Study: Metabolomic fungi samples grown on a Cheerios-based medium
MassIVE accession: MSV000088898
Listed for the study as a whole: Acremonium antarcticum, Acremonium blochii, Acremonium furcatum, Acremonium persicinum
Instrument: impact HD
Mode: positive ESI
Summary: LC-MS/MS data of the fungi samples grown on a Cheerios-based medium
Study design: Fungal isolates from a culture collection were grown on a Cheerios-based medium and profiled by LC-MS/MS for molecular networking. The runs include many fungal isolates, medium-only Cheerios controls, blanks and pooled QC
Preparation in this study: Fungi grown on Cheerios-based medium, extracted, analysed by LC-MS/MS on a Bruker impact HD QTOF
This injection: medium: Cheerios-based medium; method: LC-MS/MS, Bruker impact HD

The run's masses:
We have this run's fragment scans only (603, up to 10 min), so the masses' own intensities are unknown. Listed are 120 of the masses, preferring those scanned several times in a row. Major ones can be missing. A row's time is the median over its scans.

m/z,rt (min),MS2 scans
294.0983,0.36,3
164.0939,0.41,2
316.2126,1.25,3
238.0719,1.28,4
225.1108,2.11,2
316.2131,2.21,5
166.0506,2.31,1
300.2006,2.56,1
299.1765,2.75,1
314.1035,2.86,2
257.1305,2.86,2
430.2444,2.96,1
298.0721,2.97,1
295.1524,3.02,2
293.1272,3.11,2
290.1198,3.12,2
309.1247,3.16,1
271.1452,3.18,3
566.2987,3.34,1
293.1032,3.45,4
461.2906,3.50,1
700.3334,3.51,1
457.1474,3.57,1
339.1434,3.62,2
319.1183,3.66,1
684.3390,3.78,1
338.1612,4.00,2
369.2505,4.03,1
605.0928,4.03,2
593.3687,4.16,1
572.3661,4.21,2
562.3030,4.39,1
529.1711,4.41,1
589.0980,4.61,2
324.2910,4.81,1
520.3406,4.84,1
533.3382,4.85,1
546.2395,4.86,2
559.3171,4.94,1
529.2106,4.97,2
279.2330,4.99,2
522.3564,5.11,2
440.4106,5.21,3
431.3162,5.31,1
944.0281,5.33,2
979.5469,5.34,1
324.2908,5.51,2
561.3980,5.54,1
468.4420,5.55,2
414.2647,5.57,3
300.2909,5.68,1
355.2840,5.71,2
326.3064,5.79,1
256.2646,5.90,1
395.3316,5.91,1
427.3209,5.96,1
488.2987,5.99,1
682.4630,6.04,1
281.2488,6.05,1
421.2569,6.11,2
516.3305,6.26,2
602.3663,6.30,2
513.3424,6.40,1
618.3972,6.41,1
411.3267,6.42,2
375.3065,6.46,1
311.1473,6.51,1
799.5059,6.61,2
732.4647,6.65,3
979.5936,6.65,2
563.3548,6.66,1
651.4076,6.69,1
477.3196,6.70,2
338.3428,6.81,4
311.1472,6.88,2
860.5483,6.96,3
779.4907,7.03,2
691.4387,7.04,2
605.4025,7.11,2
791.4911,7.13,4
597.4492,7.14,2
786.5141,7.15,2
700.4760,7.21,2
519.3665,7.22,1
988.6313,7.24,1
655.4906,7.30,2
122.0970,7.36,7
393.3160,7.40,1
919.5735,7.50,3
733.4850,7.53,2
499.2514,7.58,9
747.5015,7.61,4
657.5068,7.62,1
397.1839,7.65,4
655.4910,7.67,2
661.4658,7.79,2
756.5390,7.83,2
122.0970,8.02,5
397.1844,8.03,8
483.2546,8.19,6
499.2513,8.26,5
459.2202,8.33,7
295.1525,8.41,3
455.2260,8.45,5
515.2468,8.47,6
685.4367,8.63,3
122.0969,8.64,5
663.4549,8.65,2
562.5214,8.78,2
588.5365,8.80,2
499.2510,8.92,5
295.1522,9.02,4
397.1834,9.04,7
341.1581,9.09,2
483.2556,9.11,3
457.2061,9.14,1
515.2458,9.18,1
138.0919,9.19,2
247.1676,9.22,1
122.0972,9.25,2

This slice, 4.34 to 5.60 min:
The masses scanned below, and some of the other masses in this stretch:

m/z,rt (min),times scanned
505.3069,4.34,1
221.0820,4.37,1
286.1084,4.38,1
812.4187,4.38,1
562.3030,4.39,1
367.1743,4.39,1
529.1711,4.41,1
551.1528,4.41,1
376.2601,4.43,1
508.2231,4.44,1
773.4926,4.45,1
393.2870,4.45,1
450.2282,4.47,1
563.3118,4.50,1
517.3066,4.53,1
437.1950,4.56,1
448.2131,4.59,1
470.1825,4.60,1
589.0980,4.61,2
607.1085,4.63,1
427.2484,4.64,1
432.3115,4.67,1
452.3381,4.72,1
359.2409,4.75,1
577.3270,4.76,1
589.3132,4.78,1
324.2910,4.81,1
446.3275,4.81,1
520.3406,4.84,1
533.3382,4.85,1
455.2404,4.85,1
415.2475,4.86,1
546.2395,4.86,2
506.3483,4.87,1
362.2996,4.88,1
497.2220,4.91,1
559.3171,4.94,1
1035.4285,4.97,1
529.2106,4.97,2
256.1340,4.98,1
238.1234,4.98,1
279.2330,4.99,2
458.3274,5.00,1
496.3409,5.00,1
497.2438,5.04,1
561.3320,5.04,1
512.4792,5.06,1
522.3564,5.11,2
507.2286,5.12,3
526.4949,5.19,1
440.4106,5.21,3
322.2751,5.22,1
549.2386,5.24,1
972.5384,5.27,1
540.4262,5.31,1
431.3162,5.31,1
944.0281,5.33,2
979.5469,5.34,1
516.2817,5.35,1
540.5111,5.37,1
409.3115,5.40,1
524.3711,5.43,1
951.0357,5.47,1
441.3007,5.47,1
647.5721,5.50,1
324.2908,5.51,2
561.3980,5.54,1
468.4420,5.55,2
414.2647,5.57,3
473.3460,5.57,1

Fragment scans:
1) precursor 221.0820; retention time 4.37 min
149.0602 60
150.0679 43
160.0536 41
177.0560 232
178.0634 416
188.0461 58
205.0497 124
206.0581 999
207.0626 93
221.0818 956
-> [M+H]+ of C12H12O4. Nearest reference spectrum Eugenitin, COc1cc2oc(C)cc(=O)c2c(O)c1C; the fit is partial, so an isomer is as likely.
Peaks:
149.0602 C9H9O2+ (C3H4O2 lost)
177.0560 C10H9O3+ (C2H4O lost)
178.0634 C10H10O3+•
205.0497 C11H9O4+ (CH4 lost)
206.0581 C11H10O4+•
221.0818 C12H13O4+ (precursor)

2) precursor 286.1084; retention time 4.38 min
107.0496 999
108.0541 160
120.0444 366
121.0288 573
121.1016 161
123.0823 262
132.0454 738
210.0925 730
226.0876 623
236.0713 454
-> Likely formula C16H15NO4 ([M+H]+, ion C16H16NO4+).
Peaks:
107.0496 C7H7O+
120.0444 C7H6NO+
121.0288 C7H5O2+
123.0823 C8H11O+
132.0454 C8H6NO+
210.0925 C14H12NO+ (C2H4O3 lost)
226.0876 C14H12NO2+ (C2H4O2 lost)
236.0713 C15H10NO2+
Ranked candidates for C16H15NO4 [M+H]+:
2-[(1-oxo-2-phenoxyethyl)amino]benzoic acid methyl ester, COC(=O)c1ccccc1NC(=O)COc1ccccc1 (0.32)
COC(=O)c1ccccc1NCC(=O)c1ccc(O)cc1 (in silico) (0.05)
none of these (0.63)

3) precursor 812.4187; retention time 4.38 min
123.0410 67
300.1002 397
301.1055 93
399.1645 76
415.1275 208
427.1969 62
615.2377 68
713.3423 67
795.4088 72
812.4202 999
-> Unknown.

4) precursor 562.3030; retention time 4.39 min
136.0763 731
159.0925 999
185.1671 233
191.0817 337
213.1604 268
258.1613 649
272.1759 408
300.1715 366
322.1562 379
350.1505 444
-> Small ions: 159.0925 C10H11N2+. Possible markers: 159.0925 (tryptophan immonium).

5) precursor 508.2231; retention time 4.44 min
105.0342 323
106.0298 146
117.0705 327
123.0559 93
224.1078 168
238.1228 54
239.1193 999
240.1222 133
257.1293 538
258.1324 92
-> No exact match. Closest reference: Asperphenamate, O=C(NC(COC(=O)C(Cc1ccccc1)NC(=O)c1ccccc1)Cc1ccccc1)c1ccccc1 ([M+H]+ 507.2278), shifted by +0.9952 (+N -CH). That gives C31H29N3O4 ([M+H]+).
Peaks:
105.0342 C7H5O+
106.0298 C6H4NO+
117.0705 C9H9+
123.0559 C6H7N2O+
224.1078 C15H14NO+
238.1228 C16H16NO+
239.1193 C15H15N2O+
257.1293 C15H17N2O2+

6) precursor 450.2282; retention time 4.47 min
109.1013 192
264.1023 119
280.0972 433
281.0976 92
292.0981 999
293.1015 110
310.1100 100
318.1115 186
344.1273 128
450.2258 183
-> Composition C27H32NO5+; not identified further.
Peaks:
109.1013 C8H13+
264.1023 C17H14NO2+
280.0972 C17H14NO3+
292.0981 C18H14NO3+
310.1100 C18H16NO4+
450.2258 C27H32NO5+ (precursor)
Ranked candidates:
COc1ccc(C2(O)c3c(ccc(C=CC(C)(O)CCC=C(C)C)c3O)NC(=O)C2OC)cc1 as [M+H-H2O]+ (0.22)
Penigequinolone A, COc1ccc(C2(O)c3c(ccc(C=CC4(C)CCC(C)(C)CO4)c3O)NC(=O)C2OC)cc1 as [M+H-H2O]+ (0.06)
Pesimquinolone D, C=C(C)C1CCC(C)=CC1c1ccc2c(c1O)C(O)(c1ccc(OC)cc1)C(OC)C(=O)N2 as [M+H]+ (0.05)
Yaequinolone J1, COc1ccc(C2(O)c3c(ccc4c3OC(C)(CCC=C(C)C)C=C4)NC(=O)C2OC)cc1 as [M+H]+ (0.05)
none of these (0.62)

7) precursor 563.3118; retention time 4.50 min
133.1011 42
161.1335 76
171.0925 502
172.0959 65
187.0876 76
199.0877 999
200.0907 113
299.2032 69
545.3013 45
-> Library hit: Teraspiridole A; C33H42N2O6; [M+H]+; CC(=O)OC1CC2C(C)(C)OC(=O)C=CC2(C)C2CCC3(C)OC4(CC3C12C)c1ccccc1N1C(=O)C(C)NC14.
Peaks:
133.1011 C10H13+
161.1335 C12H17+
171.0925 C11H11N2+
187.0876 C11H11N2O+
199.0877 C12H11N2O+
299.2032 C20H27O2+
545.3013 C33H41N2O5+ (H2O lost)

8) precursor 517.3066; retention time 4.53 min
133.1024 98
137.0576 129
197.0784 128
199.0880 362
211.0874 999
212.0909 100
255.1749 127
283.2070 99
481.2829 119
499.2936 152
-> Best ion formula, uncertain: C32H41N2O4+.
Peaks:
133.1024 C10H13+
137.0576 C3H9N2O4+
199.0880 C12H11N2O+
211.0874 C13H11N2O+
255.1749 C18H23O+
283.2070 C20H27O+

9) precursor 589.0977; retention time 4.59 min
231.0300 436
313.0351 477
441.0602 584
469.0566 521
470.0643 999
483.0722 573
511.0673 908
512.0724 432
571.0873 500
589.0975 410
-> Composition C30H21O13+; not identified further.
Peaks:
231.0300 C12H7O5+
313.0351 C16H9O7+
441.0602 C25H13O8+
470.0643 C26H14O9+•
483.0722 C27H15O9+
511.0673 C28H15O10+ (C2H6O3 lost)
571.0873 C30H19O12+ (H2O lost)
589.0975 C30H21O13+ (precursor)

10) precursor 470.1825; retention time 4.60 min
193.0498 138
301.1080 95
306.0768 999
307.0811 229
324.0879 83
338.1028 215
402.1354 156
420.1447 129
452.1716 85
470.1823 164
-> Best ion formula, uncertain: C25H28NO8+.
Peaks:
193.0498 C10H9O4+
301.1080 C17H17O5+
306.0768 C18H12NO4+
324.0879 C18H14NO5+
338.1028 C19H16NO5+
402.1354 C24H20NO5+
420.1447 C24H22NO6+
452.1716 C25H26NO7+ (H2O lost)
470.1823 C25H28NO8+ (precursor)

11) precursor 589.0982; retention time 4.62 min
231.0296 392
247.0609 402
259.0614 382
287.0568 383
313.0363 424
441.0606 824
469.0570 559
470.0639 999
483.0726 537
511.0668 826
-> Composition C30H21O13+; not identified further.
Peaks:
231.0296 C12H7O5+
247.0609 C13H11O5+
259.0614 C14H11O5+
287.0568 C15H11O6+
313.0363 C16H9O7+
441.0606 C25H13O8+
470.0639 C26H14O9+•
483.0726 C27H15O9+
511.0668 C28H15O10+ (C2H6O3 lost)

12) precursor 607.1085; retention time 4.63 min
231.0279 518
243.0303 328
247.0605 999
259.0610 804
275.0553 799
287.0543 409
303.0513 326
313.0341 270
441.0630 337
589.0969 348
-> Formula C30H22O14, ion [M+H]+. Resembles Xanthoepocin 130120 (COC12OC1(C13OC1(OC)C(=O)c1cc4cc(C)oc(=O)c4c(O)c1C3O)C(O)c1c(cc3cc(C)oc(=O)c3c1O)C2=O) but not peak for peak; possibly an isomer.
Peaks:
243.0303 C13H7O5+
247.0605 C13H11O5+
259.0610 C14H11O5+
275.0553 C14H11O6+
303.0513 C15H11O7+
313.0341 C16H9O7+

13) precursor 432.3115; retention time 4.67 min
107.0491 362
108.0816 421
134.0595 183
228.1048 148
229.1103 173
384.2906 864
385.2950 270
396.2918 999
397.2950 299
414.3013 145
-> Best ion formula, uncertain: C26H42NO4+.
Peaks:
107.0491 C7H7O+
108.0816 C7H10N+
228.1048 C14H14NO2+
229.1103 C14H15NO2+•
384.2906 C25H38NO2+ (CH4O2 lost)
396.2918 C26H38NO2+ (2 H2O lost)
414.3013 C26H40NO3+ (H2O lost)

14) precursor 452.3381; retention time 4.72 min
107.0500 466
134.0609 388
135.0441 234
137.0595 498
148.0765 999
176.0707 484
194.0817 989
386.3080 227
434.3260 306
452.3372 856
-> Best ion formula, uncertain: C26H46NO5+.
Peaks:
107.0500 C7H7O+
134.0609 C8H8NO+
135.0441 C8H7O2+
137.0595 C8H9O2+
148.0765 C9H10NO+
176.0707 C10H10NO2+
194.0817 C10H12NO3+
386.3080 C25H40NO2+
452.3372 C26H46NO5+ (precursor)

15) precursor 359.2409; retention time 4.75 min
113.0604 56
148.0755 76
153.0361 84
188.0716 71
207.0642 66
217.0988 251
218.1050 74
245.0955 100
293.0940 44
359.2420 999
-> Unknown.

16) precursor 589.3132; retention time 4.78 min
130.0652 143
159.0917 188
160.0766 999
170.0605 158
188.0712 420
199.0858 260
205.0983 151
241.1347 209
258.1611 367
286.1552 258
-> Best ion formula, uncertain: C32H41N6O5+.
Peaks:
130.0652 C9H8N+
159.0917 C10H11N2+
160.0766 C10H10NO+
170.0605 C11H8NO+
188.0712 C11H10NO2+
205.0983 C11H13N2O2+
241.1347 C15H17N2O+
258.1611 C15H20N3O+
Ranked candidates for C32H40N6O5 [M+H]+:
CC(C)C(N)C(=O)NC(Cc1c[nH]c2ccccc12)C(=O)OC(=O)C(Cc1c[nH]c2ccccc12)NC(=O)C(N)C(C)C (0.06)
CC(C)C(NC(=O)C(N)Cc1c[nH]c2ccccc12)C(=O)NC(C(=O)NC(Cc1c[nH]c2ccccc12)C(=O)O)C(C)C (in silico) (0.06)
CC(C)C(N)C(=O)NC(Cc1c[nH]c2ccccc12)C(=O)NC(C(=O)NC(Cc1c[nH]c2ccccc12)C(=O)O)C(C)C (in silico) (0.03)
none of these (0.85)

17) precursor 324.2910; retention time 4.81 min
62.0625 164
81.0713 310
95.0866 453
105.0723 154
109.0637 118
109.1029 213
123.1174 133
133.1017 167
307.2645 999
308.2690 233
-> Composition C20H38NO2+; not identified further.
Peaks:
81.0713 C6H9+
95.0866 C7H11+
109.1029 C8H13+
123.1174 C9H15+
133.1017 C10H13+
307.2645 C20H35O2+ (NH3 lost)

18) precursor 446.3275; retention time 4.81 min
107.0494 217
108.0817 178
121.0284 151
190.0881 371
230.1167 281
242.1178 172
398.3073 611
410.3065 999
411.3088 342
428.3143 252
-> Composition C27H44NO4+; not identified further.
Peaks:
107.0494 C7H7O+
108.0817 C7H10N+
121.0284 C7H5O2+
190.0881 C11H12NO2+
242.1178 C15H16NO2+
398.3073 C26H40NO2+ (CH4O2 lost)
410.3065 C27H40NO2+ (2 H2O lost)

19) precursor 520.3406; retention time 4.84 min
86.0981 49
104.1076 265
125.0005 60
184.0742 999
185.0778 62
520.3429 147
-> LPC 18:2, C26H50NO7P, [M+H]+; lysophosphatidylcholine by its class-specific fragments. Double-bond position and branching are not determined.
Peaks:
104.1076 C5H14NO+
125.0005 C2H6O4P+
184.0742 C5H15NO4P+
520.3429 C26H51NO7P+ (precursor)

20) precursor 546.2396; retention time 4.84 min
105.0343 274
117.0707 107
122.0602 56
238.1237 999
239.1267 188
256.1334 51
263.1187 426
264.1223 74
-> Composition C34H32N3O4+; not identified further.
Peaks:
105.0343 C7H5O+
117.0707 C9H9+
122.0602 C7H8NO+
238.1237 C16H16NO+
256.1334 C16H18NO2+
263.1187 C17H15N2O+

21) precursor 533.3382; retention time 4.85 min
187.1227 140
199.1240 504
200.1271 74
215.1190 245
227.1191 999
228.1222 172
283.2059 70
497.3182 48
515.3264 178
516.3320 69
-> Likely formula C33H44N2O4 ([M+H]+, ion C33H45N2O4+).
Peaks:
199.1240 C13H15N2+
215.1190 C13H15N2O+
227.1191 C14H15N2O+
283.2059 C20H27O+
497.3182 C33H41N2O2+ (2 H2O lost)
515.3264 C33H43N2O3+ (H2O lost)

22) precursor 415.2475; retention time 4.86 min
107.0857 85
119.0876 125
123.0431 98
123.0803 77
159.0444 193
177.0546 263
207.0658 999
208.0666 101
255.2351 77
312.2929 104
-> Best ion formula, uncertain: C25H35O5+. A better scan would help confirm this.
Peaks:
107.0857 C8H11+
123.0803 C8H11O+
159.0444 C10H7O2+
177.0546 C10H9O3+
207.0658 C11H11O4+
Ranked candidates for C25H34O5 [M+H]+:
17S-dihydroaustalide K, COc1c2c(c(C)c3c1C(=O)OC3)OC1(C)CCC3C(C)(C)C(O)CCC3(C)C1C2 (0.22)
none of these (0.78)

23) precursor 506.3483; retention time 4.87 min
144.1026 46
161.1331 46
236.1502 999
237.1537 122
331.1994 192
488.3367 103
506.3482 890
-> Fragments are those of a lyso-DGTS or lyso-DGTA betaine lipid. Mass fits LDGTS 19:5, C29H47NO6, as [M+H]+.
Peaks:
144.1026 C7H14NO2+
161.1331 C12H17+
236.1502 C10H22NO5+
488.3367 C29H46NO5+ (H2O lost)
506.3482 C29H48NO6+ (precursor)

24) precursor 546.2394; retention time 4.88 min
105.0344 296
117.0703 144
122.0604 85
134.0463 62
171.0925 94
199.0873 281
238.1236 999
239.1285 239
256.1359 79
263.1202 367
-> Likely formula C34H31N3O4 ([M+H]+, ion C34H32N3O4+).
Peaks:
105.0344 C7H5O+
117.0703 C9H9+
122.0604 C7H8NO+
134.0463 C4H8NO4+
171.0925 C11H11N2+
199.0873 C12H11N2O+
238.1236 C16H16NO+
256.1359 C16H18NO2+
263.1202 C17H15N2O+
Ranked candidates for C34H31N3O4 [M+H]+:
O=C(NC(COC(=O)C(Cc1c[nH]c2ccccc12)NC(=O)c1ccccc1)Cc1ccccc1)c1ccccc1 (in silico) (0.21)
none of these (0.79)

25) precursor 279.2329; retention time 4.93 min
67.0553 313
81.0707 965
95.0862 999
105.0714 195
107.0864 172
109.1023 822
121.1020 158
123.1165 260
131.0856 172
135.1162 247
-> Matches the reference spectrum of FA 18:3: C18H30O2, ion [M+H]+. The chain is known only by its carbons and double bonds.
Peaks:
67.0553 C5H7+
81.0707 C6H9+
95.0862 C7H11+
105.0714 C8H9+
107.0864 C8H11+
109.1023 C8H13+
121.1020 C9H13+
123.1165 C9H15+
131.0856 C10H11+

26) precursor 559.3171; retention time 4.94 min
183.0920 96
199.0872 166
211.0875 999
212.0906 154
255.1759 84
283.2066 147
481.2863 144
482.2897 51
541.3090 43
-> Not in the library, but it fragments like Teraspiridole D 130092 (CC(=O)OC1CC2C(C)(C)OC(=O)CCC2(C)C2CCC3(C)OC4(CC3C12C)c1ccccc1N1C(=O)C2(CC2)NC14) offset by -18.0106 = -H2O. That gives C34H43N2O5+. Most simply water lost: an anhydro form, or an in-source dehydration ion of the same compound, position undetermined. The link is tentative.
Peaks:
183.0920 C12H11N2+
199.0872 C12H11N2O+
211.0875 C13H11N2O+
255.1759 C18H23O+
283.2066 C20H27O+
481.2863 C32H37N2O2+ (C2H6O3 lost)
541.3090 C34H41N2O4+ (H2O lost)

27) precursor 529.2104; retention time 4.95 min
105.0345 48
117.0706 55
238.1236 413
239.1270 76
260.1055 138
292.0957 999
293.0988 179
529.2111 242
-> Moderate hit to Asperphenamate, O=C(NC(COC(=O)C(Cc1ccccc1)NC(=O)c1ccccc1)Cc1ccccc1)c1ccccc1; C32H30N2O4 as [M+Na]+. The formula is firmer than the structure.
Peaks:
105.0345 C7H5O+
117.0706 C9H9+
238.1236 C16H16NO+
260.1055 C16H15NNaO+
292.0957 C16H15NNaO3+
529.2111 C32H30N2NaO4+ (precursor)

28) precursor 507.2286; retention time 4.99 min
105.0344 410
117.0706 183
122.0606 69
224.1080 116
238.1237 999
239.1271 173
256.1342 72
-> Asperphenamate, C32H30N2O4, [M+H]+, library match (level 2). SMILES O=C(NC(COC(=O)C(Cc1ccccc1)NC(=O)c1ccccc1)Cc1ccccc1)c1ccccc1.
Peaks:
105.0344 C7H5O+ benzoyl
117.0706 C9H9+
122.0606 C7H8NO+
224.1080 C15H14NO+
238.1237 C16H16NO+
256.1342 C16H18NO2+

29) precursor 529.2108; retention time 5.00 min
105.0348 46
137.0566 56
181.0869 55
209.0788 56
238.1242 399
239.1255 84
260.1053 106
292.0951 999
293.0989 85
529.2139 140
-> C32H30N2O4, seen as [M+Na]+; assigned to Asperphenamate, O=C(NC(COC(=O)C(Cc1ccccc1)NC(=O)c1ccccc1)Cc1ccccc1)c1ccccc1.
Peaks:
105.0348 C7H5O+ benzoyl
137.0566 C3H9N2O4+
181.0869 C10H13O3+
238.1242 C16H16NO+
260.1053 C16H15NNaO+
292.0951 C16H15NNaO3+
529.2139 C32H30N2NaO4+ (precursor)
Ranked candidates for C32H30N2O4 [M+Na]+:
Asperphenamate, O=C(NC(COC(=O)C(Cc1ccccc1)NC(=O)c1ccccc1)Cc1ccccc1)c1ccccc1 (0.94)
none of these (0.06)

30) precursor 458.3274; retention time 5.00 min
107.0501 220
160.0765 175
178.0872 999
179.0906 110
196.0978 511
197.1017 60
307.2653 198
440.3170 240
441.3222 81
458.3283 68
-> Likely formula C28H43NO4 ([M+H]+, ion C28H44NO4+).
Peaks:
107.0501 C7H7O+
160.0765 C10H10NO+
178.0872 C10H12NO2+
196.0978 C10H14NO3+
307.2653 C20H35O2+
440.3170 C28H42NO3+ (H2O lost)
458.3283 C28H44NO4+ (precursor)

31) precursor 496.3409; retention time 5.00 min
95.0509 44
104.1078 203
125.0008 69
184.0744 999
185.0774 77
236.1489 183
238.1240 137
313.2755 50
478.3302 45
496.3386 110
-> Lipid: LPC 16:0 (C24H50NO7P, [M+H]+).
Peaks:
104.1078 C5H14NO+
125.0008 C2H6O4P+
184.0744 C5H15NO4P+
313.2755 C19H37O3+
478.3302 C24H49NO6P+ (H2O lost)
496.3386 C24H51NO7P+ (precursor)

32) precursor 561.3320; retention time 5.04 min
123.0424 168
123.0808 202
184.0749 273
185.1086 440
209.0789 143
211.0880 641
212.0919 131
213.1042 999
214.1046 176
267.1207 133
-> Unknown.

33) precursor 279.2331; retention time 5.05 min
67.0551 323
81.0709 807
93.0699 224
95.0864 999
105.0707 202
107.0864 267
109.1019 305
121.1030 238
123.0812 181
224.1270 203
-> Composition C18H31O2+; not identified further.
Peaks:
67.0551 C5H7+
81.0709 C6H9+
93.0699 C7H9+
95.0864 C7H11+
105.0707 C8H9+
107.0864 C8H11+
109.1019 C8H13+
121.1030 C9H13+
123.0812 C8H11O+

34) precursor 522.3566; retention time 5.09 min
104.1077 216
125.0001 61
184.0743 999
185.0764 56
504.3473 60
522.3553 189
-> [M+H]+ of LPC 18:1, C26H52NO7P (rule-based lipid annotation). The chain is known only by its carbons and double bonds.
Peaks:
104.1077 C5H14NO+
125.0001 C2H6O4P+
184.0743 C5H15NO4P+
504.3473 C26H51NO6P+ (H2O lost)
522.3553 C26H53NO7P+ (precursor)

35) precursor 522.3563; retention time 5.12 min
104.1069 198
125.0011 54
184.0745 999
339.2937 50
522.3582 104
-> Lipid: LPC 18:1 (C26H52NO7P, [M+H]+).
Peaks:
104.1069 C5H14NO+
125.0011 C2H6O4P+
184.0745 C5H15NO4P+
522.3582 C26H53NO7P+ (precursor)

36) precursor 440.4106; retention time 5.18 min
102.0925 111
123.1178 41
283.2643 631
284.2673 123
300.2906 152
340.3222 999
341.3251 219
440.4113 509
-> Likely formula C27H53NO3 ([M+H]+, ion C27H54NO3+).
Peaks:
102.0925 C5H12NO+
123.1178 C9H15+
283.2643 C18H35O2+
300.2906 C18H38NO2+
340.3222 C21H42NO2+
440.4113 C27H54NO3+ (precursor)
Ranked candidates for C27H53NO3 [M+H]+:
CCCCCCCCCCCCCCCC(=O)OCCN1C(C)(C)CC(O)CC1(C)C (in silico) (0.21)
none of these (0.79)

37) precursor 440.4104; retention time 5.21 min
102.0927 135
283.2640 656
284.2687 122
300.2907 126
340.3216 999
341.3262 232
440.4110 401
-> Likely formula C27H53NO3 ([M+H]+, ion C27H54NO3+).
Peaks:
102.0927 C5H12NO+
283.2640 C18H35O2+
300.2907 C18H38NO2+
340.3216 C21H42NO2+
440.4110 C27H54NO3+ (precursor)
Ranked candidates for C27H53NO3 [M+H]+:
CCCCCCCCCCCCCCCC(=O)OCCN1C(C)(C)CC(O)CC1(C)C (in silico) (0.20)
none of these (0.80)

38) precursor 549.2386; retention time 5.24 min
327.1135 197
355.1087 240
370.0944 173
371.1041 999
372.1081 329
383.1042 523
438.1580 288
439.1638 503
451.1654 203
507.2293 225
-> Best ion formula, uncertain: C34H33N2O5+. This ion alone may not settle the call.
Peaks:
327.1135 C21H15N2O2+
355.1087 C22H15N2O3+
371.1041 C22H15N2O4+
383.1042 C23H15N2O4+
438.1580 C27H22N2O4+•
451.1654 C28H23N2O4+ (C6H10O lost)
507.2293 C32H31N2O4+ (C2H2O lost)

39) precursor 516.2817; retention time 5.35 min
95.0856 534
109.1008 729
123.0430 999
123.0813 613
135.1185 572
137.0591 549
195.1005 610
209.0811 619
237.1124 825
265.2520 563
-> Likely formula C26H37N5O6 ([M+H]+, ion C26H38N5O6+). A better scan would help confirm this.
Peaks:
95.0856 C7H11+
109.1008 C8H13+
123.0813 C8H11O+
135.1185 C10H15+
137.0591 C6H7N3O+•
195.1005 C9H13N3O2+•

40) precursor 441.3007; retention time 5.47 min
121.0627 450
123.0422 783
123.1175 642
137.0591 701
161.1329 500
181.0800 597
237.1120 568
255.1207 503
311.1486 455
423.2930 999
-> Best ion formula, uncertain: C28H41O4+.

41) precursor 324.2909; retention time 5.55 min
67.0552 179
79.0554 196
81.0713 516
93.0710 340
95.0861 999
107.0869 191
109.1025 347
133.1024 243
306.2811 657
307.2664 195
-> Composition C20H38NO2+; not identified further.
Peaks:
67.0552 C5H7+
79.0554 C6H7+
81.0713 C6H9+
93.0710 C7H9+
95.0861 C7H11+
107.0869 C8H11+
109.1025 C8H13+
133.1024 C10H13+
306.2811 C20H36NO+ (H2O lost)
307.2664 C20H35O2+ (NH3 lost)

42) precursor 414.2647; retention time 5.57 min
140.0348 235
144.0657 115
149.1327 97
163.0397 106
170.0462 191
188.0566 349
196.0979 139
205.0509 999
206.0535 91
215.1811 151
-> Likely formula C25H35NO4 ([M+H]+, ion C25H36NO4+).
Peaks:
140.0348 C6H6NO3+
144.0657 C6H10NO3+
149.1327 C11H17+
163.0397 C9H7O3+
170.0462 C7H8NO4+
196.0979 C10H14NO3+
205.0509 C11H9O4+
215.1811 C16H23+

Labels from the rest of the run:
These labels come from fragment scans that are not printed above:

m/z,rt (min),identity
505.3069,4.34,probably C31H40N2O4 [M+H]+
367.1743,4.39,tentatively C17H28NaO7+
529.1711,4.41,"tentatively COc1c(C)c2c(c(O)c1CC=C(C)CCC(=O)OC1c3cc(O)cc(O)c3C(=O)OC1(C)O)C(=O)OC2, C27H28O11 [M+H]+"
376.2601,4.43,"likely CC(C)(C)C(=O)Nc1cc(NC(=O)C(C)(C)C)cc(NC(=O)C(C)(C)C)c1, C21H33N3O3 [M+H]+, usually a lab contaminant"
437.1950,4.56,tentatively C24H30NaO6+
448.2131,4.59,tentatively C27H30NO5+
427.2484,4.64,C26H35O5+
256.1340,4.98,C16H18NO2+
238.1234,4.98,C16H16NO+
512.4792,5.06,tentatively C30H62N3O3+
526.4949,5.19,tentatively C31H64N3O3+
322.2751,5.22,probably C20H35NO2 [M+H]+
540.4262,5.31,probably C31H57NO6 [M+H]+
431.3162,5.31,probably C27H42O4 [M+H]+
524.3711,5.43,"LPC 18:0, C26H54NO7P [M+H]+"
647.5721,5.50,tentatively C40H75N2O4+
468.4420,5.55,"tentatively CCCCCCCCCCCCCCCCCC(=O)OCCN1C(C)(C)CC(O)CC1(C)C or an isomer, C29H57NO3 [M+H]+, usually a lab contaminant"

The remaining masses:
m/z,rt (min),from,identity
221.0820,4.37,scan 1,"tentatively Eugenitin or an isomer, C12H12O4 [M+H]+"
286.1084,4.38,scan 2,probably C16H15NO4 [M+H]+
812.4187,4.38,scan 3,unknown
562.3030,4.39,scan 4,unknown
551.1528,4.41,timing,probably [M+Na]+ of the molecule that gives 529.1711 (C27H28O11)
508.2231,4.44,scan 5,probably C31H29N3O4 [M+H]+
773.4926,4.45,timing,"probably [2M+Na]+ of the molecule that gives 376.2601 (C21H33N3O3), usually a lab contaminant"
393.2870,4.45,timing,"probably [M+NH4]+ of the molecule that gives 376.2601 (C21H33N3O3), usually a lab contaminant"
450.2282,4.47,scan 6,C27H32NO5+
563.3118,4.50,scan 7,"putatively Teraspiridole A, C33H42N2O6 [M+H]+"
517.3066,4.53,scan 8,tentatively C32H41N2O4+
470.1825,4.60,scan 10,tentatively C25H28NO8+
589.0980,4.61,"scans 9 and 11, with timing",probably [M+H-H2O]+ of the molecule that gives 607.1085 (tentatively Xanthoepocin 130120 or an isomer)
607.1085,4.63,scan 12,"tentatively Xanthoepocin 130120 or an isomer, C30H22O14 [M+H]+"
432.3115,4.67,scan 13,tentatively C26H42NO4+
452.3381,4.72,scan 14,tentatively C26H46NO5+
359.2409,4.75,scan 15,unknown
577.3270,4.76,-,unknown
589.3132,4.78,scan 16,tentatively C32H41N6O5+
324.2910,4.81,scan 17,C20H38NO2+
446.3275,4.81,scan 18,C27H44NO4+
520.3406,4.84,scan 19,"LPC 18:2, C26H50NO7P [M+H]+"
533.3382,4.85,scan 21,probably C33H44N2O4 [M+H]+
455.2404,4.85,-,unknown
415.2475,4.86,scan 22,tentatively C25H35O5+
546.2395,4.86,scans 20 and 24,probably C34H31N3O4 [M+H]+
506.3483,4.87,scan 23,"LDGTS 19:5, C29H47NO6 [M+H]+"
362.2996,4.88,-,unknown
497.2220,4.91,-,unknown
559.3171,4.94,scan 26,C34H43N2O5+
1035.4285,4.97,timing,probably [2M+Na]+ of the molecule that gives 529.2106 (Asperphenamate)
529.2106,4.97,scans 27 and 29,"Asperphenamate, C32H30N2O4 [M+Na]+"
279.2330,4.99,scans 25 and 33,"putatively FA 18:3, C18H30O2 [M+H]+"
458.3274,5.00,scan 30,probably C28H43NO4 [M+H]+
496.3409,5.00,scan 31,"LPC 16:0, C24H50NO7P [M+H]+"
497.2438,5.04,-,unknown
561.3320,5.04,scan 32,unknown
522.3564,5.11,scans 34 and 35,"LPC 18:1, C26H52NO7P [M+H]+"
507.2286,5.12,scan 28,"putatively Asperphenamate, C32H30N2O4 [M+H]+"
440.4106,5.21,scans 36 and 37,probably C27H53NO3 [M+H]+
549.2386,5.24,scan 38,tentatively C34H33N2O5+
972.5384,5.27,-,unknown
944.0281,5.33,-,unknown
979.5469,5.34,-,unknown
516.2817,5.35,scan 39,probably C26H37N5O6 [M+H]+
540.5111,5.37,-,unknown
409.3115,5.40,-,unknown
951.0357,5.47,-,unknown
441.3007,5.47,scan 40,tentatively C28H41O4+
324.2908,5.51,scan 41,C20H38NO2+
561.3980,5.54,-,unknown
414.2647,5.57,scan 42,probably C25H35NO4 [M+H]+
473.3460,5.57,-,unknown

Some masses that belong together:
- At 4.41 min, 2 masses probably come from one molecule, tentatively COc1c(C)c2c(c(O)c1CC=C(C)CCC(=O)OC1c3cc(O)cc(O)c3C(=O)OC1(C)O)C(=O)OC2 (C27H28O11): 529.1711 [M+H]+ and 551.1528 [M+Na]+.
- At 4.43 min, 3 masses probably come from one molecule, likely CC(C)(C)C(=O)Nc1cc(NC(=O)C(C)(C)C)cc(NC(=O)C(C)(C)C)c1 (C21H33N3O3), usually a lab contaminant: 376.2601 [M+H]+, 393.2870 [M+NH4]+ and 773.4926 [2M+Na]+.
- At 4.63 min, 2 masses probably come from one molecule, tentatively Xanthoepocin 130120 or an isomer (C30H22O14): 607.1085 [M+H]+ and 589.0980 [M+H-H2O]+.
- At 4.97 min, 2 masses probably come from one molecule, Asperphenamate (C32H30N2O4): 529.2106 [M+Na]+ and 1035.4285 [2M+Na]+.